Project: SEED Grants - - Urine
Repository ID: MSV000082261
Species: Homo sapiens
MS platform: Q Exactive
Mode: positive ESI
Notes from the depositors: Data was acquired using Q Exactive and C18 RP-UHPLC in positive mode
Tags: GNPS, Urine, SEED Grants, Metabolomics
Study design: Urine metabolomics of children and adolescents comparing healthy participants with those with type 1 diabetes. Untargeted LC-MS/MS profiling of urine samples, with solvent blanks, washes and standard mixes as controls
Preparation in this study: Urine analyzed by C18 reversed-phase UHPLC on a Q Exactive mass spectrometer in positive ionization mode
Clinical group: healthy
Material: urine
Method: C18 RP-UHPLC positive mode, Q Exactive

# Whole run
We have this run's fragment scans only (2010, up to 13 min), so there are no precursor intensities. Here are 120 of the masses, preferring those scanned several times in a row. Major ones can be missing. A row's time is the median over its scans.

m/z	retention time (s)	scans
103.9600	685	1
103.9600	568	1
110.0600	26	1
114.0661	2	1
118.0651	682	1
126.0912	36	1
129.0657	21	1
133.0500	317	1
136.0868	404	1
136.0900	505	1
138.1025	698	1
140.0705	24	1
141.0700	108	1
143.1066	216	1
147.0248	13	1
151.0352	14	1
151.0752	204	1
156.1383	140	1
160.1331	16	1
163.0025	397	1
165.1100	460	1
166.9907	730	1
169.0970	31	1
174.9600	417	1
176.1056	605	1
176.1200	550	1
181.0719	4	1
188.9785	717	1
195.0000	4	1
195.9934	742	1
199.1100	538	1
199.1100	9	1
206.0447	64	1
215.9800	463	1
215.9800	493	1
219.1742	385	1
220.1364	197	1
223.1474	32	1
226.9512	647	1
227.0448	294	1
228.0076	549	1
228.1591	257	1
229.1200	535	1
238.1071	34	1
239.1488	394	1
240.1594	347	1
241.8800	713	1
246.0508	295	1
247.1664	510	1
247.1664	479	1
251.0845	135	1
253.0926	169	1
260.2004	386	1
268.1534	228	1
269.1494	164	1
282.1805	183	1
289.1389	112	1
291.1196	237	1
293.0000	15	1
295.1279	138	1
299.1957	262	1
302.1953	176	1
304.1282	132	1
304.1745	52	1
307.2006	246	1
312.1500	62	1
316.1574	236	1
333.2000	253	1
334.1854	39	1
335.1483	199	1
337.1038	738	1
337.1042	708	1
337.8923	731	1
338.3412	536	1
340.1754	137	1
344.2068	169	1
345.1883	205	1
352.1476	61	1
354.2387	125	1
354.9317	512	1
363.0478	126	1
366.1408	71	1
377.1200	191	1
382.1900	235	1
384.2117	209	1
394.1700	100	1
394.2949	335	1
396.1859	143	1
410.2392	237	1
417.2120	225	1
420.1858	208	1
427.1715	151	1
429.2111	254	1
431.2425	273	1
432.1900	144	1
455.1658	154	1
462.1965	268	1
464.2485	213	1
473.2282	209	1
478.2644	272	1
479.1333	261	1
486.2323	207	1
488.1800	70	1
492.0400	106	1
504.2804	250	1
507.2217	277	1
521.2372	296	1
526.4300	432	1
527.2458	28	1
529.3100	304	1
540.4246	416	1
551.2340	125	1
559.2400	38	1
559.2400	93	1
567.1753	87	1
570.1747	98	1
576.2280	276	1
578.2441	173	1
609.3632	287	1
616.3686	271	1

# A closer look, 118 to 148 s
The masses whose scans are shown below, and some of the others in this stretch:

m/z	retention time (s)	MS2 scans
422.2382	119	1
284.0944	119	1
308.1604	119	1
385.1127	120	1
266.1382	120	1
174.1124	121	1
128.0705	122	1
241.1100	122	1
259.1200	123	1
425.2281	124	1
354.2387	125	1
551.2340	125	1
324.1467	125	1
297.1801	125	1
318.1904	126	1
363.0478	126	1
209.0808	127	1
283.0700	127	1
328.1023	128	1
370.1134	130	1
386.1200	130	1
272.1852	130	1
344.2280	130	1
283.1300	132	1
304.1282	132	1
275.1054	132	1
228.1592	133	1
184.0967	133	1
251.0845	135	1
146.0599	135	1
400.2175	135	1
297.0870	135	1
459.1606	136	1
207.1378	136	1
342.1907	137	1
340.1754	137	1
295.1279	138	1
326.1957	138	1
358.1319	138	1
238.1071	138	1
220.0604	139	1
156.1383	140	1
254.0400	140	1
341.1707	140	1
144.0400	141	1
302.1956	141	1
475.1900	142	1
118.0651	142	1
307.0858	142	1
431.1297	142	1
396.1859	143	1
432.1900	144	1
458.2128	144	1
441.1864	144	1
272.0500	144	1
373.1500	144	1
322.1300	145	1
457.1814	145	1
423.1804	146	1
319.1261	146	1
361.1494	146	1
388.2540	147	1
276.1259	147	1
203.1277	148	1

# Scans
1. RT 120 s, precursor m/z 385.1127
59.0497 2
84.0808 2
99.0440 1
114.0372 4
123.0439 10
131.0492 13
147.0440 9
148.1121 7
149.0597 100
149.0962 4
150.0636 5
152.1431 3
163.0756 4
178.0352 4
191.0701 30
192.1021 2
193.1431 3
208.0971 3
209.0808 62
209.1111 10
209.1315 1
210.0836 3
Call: Ion formula C17H21O10+; adduct and structure open. Confidence 0.99.

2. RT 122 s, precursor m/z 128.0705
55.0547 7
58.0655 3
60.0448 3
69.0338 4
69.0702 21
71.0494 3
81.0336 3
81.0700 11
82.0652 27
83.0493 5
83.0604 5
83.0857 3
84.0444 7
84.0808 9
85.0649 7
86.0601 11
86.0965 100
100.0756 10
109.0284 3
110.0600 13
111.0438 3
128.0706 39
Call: Best ion formula, uncertain: C6H10NO2+.

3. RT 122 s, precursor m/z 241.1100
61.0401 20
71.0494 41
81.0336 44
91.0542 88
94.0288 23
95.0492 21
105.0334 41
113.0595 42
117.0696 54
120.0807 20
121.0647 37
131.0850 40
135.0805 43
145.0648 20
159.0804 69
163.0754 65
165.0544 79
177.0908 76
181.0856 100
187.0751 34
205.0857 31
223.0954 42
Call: Small ions: 135.0805 C9H11O+, 117.0696 C9H9+, 91.0542 C7H7+, 81.0336 C5H5O+, 71.0494 C4H7O+. Possible markers: 91.0542 (benzyl or tropylium).

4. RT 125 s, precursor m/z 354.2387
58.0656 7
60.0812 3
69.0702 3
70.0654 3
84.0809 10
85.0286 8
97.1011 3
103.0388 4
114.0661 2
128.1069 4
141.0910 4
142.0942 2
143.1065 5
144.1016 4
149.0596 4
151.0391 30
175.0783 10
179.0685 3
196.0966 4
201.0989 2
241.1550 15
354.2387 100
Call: Small ions: 141.0910 C8H13O2+, 103.0388 C4H7O3+, 85.0286 C4H5O2+, 84.0809 C5H10N+, 58.0656 C3H8N+. Possible markers: 85.0286 (the acylcarnitine marker), 84.0809 (lysine or pipecolate immonium).

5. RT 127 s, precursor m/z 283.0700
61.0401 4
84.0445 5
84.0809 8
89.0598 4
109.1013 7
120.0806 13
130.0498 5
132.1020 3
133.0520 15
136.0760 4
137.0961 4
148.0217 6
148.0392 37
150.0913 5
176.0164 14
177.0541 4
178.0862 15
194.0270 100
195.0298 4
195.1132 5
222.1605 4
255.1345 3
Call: Small ions: 130.0498 C5H8NO3+, 120.0806 C8H10N+, 84.0809 C5H10N+, 84.0445 C4H6NO+.

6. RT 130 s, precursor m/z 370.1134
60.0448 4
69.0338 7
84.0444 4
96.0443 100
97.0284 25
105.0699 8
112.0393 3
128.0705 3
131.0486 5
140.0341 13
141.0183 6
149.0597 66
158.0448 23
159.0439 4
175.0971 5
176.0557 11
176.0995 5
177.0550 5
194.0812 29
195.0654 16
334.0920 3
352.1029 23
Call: Best ion formula, uncertain: C16H20NO9+. Confidence 0.58.

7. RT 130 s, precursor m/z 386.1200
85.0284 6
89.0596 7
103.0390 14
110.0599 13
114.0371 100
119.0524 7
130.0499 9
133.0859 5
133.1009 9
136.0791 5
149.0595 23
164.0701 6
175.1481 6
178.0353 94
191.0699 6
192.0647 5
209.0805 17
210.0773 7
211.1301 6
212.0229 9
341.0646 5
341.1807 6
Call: Best ion formula, uncertain: C16H24N3O4S2+. Confidence 0.61.

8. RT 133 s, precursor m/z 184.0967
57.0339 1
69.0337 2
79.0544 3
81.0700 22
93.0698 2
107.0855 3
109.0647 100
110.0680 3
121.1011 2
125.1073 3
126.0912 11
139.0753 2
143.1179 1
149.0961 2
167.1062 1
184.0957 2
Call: Likely formula C9H13NO3 ([M+H]+, ion C9H14NO3+). Confidence 0.71.

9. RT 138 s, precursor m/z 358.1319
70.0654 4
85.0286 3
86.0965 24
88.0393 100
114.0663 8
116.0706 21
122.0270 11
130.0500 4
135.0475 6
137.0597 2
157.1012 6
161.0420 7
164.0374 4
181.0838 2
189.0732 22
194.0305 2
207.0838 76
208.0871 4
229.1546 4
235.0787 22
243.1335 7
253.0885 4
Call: Formula candidates: C16H24NO6S+ 0.43. Small ions: 157.1012 C12H13+, 116.0706 C5H10NO2+, 88.0393 C3H6NO2+, 86.0965 C5H12N+. Possible markers: 86.0965 (leucine or isoleucine immonium).

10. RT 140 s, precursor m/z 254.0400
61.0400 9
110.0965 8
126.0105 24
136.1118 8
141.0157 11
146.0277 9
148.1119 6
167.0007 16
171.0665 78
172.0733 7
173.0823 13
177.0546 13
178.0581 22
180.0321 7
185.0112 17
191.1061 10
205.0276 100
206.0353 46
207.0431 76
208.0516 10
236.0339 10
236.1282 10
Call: No confident match or formula.

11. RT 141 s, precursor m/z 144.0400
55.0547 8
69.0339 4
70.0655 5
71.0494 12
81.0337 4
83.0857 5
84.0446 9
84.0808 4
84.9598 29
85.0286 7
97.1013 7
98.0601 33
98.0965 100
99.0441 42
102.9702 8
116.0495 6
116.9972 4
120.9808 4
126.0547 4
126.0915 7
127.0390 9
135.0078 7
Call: Small ions: 127.0390 C6H7O3+, 99.0441 C5H7O2+, 85.0286 C4H5O2+, 71.0494 C4H7O+.

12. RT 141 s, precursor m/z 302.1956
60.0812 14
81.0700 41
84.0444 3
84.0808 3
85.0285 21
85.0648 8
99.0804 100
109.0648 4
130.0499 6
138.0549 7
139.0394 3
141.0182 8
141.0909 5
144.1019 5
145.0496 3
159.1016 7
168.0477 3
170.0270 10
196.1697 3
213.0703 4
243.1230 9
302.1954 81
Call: Likely formula C15H27NO5 ([M+H]+, ion C15H28NO5+). Confidence 0.85.

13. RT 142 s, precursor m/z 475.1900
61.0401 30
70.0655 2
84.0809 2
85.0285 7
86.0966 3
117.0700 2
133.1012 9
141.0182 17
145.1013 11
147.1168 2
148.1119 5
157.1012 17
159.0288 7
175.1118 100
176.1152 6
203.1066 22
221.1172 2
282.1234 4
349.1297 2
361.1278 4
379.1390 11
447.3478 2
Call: Formula candidates: C20H31N2O11+ 0.18. Small ions: 157.1012 C12H13+, 148.1119 C10H14N+, 145.1013 C11H13+, 133.1012 C10H13+, 85.0285 C4H5O2+.

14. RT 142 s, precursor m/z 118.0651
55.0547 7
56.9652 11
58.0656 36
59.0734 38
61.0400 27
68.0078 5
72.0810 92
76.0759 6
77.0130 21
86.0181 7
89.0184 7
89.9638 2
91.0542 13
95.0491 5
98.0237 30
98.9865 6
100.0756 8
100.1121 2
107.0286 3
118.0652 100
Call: Best ion formula, uncertain: C8H8N+.

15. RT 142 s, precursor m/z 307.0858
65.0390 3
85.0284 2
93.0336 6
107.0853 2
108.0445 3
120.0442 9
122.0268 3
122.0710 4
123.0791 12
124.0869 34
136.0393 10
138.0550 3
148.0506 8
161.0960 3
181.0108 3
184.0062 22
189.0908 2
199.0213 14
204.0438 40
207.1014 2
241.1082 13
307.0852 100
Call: Likely Cc1cc(C)nc(NS(=O)(=O)c2ccc(NC=O)cc2)n1 (C13H14N4O3S, [M+H]+). Confidence 0.71.
Possible structures for C13H14N4O3S [M+H]+ (probability):
- 71% Cc1cc(C)nc(NS(=O)(=O)c2ccc(NC=O)cc2)n1
- 29% something else

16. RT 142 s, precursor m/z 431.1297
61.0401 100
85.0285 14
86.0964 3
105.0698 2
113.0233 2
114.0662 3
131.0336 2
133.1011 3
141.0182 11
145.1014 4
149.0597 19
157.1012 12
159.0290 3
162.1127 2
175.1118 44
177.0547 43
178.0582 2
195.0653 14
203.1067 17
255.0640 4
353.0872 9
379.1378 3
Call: Formula candidates: C17H23N2O11+ 0.65. If right, neutral C17H22N2O11, [M+H]+. Small ions: 157.1012 C12H13+, 85.0285 C4H5O2+.

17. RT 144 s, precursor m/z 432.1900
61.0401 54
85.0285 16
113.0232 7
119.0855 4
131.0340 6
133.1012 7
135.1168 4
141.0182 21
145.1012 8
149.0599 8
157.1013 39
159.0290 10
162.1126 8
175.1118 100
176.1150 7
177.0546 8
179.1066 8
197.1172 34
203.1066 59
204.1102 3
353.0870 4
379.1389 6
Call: Small ions: 162.1126 C7H16NO3+, 157.1013 C12H13+, 145.1012 C11H13+, 113.0232 C5H5O3+, 85.0285 C4H5O2+.

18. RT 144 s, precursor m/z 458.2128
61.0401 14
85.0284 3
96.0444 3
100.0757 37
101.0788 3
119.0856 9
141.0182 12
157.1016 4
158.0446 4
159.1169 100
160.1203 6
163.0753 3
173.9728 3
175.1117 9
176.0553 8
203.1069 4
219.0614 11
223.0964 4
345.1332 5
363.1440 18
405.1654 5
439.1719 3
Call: Formula candidates: C20H32N3O9+ 0.33. Small ions: 159.1169 C12H15+, 119.0856 C9H11+, 100.0757 C5H10NO+.

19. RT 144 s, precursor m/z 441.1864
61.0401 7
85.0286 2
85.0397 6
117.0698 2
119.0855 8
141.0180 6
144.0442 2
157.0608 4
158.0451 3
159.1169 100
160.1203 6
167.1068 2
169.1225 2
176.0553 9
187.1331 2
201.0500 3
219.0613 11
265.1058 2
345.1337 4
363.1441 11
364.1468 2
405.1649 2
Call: Formula candidates: C20H29N2O9+ 0.41. Small ions: 159.1169 C12H15+, 119.0855 C9H11+, 85.0397 C3H5N2O+.

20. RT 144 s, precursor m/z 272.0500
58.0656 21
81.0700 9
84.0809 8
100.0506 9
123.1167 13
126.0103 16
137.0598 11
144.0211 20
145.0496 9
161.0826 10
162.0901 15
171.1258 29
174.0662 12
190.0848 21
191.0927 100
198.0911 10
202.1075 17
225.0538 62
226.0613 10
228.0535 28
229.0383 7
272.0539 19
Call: Small ions: 58.0656 C3H8N+.

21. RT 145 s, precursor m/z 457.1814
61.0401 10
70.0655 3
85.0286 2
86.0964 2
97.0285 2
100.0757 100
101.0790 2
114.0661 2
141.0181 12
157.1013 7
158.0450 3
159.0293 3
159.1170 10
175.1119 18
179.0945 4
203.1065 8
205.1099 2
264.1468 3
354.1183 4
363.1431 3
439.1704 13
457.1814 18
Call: Formula candidates: C20H29N2O10+ 0.64. If right, neutral C20H28N2O10, [M+H]+. Neutral losses: H2O to 439.1704. Small ions: 159.1170 C12H15+, 157.1013 C12H13+, 100.0757 C5H10NO+.

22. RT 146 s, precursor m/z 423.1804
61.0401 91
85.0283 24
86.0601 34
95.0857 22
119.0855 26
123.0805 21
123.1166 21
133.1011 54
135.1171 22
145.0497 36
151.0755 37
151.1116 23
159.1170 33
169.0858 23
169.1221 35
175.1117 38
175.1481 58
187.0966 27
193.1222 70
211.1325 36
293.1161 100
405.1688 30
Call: [M+H]+ of C17H30N2O8S; best candidate, uncertain: CC(C)(CO)C(O)C(=O)NCCC(=O)NCCSC(=O)CC(O)CCC(=O)O. A better scan would help confirm this. Confidence 0.56.
Possible structures for C17H30N2O8S [M+H]+ (probability):
- 56% CC(C)(CO)C(O)C(=O)NCCC(=O)NCCSC(=O)CC(O)CCC(=O)O
- 44% something else

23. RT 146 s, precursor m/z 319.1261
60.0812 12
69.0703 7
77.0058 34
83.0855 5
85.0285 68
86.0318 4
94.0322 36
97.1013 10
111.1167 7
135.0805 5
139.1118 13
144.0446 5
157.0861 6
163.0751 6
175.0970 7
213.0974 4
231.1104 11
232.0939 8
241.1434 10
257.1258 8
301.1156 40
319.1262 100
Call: Likely formula C14H20N2O5 ([M+Na]+, ion C14H20N2NaO5+). A better scan would help confirm this. Confidence 0.88.
Possible structures for C14H20N2O5 [M+Na]+ (probability):
- 16% CC(=O)NC(CCCCn1c(C=O)ccc1CO)C(=O)O (in silico)
- 5% CC=CC1CC(C(=O)O)N2C(=O)CC(O)C(NC(C)=O)C12
- 79% something else

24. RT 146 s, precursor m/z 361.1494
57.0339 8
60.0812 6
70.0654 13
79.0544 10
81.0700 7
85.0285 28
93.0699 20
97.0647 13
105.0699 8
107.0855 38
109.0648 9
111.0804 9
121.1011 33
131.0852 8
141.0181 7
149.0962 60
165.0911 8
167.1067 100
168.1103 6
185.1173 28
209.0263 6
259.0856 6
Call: Neutral losses: C6H8O6 to 185.1173. Small ions: 149.0962 C10H13O+, 121.1011 C9H13+, 107.0855 C8H11+, 93.0699 C7H9+, 85.0285 C4H5O2+. Possible markers: 85.0285 (the acylcarnitine marker).

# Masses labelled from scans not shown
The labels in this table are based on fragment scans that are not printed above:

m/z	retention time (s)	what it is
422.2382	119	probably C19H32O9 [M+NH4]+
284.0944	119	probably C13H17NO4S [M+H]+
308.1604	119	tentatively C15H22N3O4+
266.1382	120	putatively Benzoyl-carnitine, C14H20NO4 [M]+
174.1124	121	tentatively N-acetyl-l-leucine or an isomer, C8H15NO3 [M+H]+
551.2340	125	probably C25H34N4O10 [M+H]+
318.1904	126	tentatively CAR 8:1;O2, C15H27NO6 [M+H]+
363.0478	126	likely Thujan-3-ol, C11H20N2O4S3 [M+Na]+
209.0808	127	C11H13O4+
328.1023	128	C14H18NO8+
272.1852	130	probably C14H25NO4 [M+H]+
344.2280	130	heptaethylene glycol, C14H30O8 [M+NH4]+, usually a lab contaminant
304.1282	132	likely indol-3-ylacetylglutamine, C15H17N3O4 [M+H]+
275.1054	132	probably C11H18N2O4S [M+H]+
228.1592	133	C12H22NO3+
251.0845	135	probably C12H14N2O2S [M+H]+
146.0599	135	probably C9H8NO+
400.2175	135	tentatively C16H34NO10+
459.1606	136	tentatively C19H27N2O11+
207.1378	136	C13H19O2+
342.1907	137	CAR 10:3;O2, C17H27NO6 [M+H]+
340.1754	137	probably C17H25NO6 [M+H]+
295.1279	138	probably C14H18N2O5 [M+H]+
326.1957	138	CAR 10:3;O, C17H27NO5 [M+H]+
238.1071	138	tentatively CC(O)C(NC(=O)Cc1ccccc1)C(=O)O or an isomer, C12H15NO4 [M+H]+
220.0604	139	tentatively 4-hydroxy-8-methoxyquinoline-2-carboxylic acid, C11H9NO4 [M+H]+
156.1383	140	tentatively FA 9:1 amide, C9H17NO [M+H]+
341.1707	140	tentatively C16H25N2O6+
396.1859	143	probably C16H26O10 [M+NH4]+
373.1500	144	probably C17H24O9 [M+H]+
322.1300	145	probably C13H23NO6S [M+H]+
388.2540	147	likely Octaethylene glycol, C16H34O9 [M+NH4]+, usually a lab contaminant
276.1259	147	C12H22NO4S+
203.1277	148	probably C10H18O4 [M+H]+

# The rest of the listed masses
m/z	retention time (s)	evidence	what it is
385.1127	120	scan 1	C17H21O10+
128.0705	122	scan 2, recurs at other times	tentatively C6H10NO2+ (perhaps background, or a peak's tail)
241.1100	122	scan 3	unassigned
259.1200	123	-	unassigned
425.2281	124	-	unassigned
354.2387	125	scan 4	unassigned
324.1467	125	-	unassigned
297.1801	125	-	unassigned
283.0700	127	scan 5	unassigned
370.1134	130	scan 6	tentatively C16H20NO9+
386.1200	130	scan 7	tentatively C16H24N3O4S2+
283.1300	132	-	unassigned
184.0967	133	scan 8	probably C9H13NO3 [M+H]+
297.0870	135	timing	probably [M+Na]+ of the molecule that gives 275.1054 (C11H18N2O4S)
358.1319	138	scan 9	unassigned
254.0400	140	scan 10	unassigned
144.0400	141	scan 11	unassigned
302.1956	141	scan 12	probably C15H27NO5 [M+H]+
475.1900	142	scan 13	unassigned
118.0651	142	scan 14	tentatively C8H8N+
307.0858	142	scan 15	likely Cc1cc(C)nc(NS(=O)(=O)c2ccc(NC=O)cc2)n1, C13H14N4O3S [M+H]+
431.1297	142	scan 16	unassigned
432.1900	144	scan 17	unassigned
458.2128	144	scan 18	unassigned
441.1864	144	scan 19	unassigned
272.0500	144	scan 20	unassigned
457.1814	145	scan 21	unassigned
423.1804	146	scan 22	tentatively CC(C)(CO)C(O)C(=O)NCCC(=O)NCCSC(=O)CC(O)CCC(=O)O, C17H30N2O8S [M+H]+
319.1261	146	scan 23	probably C14H20N2O5 [M+Na]+
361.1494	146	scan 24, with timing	probably [M+H-H2O]+ of the molecule that gives 396.1859 (C16H26O10)

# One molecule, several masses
- At 132 s, 2 masses probably come from one molecule, C11H18N2O4S: 275.1054 [M+H]+ and 297.0870 [M+Na]+.
- At 143 s, 2 masses probably come from one molecule, C16H26O10: 396.1859 [M+NH4]+ and 361.1494 [M+H-H2O]+.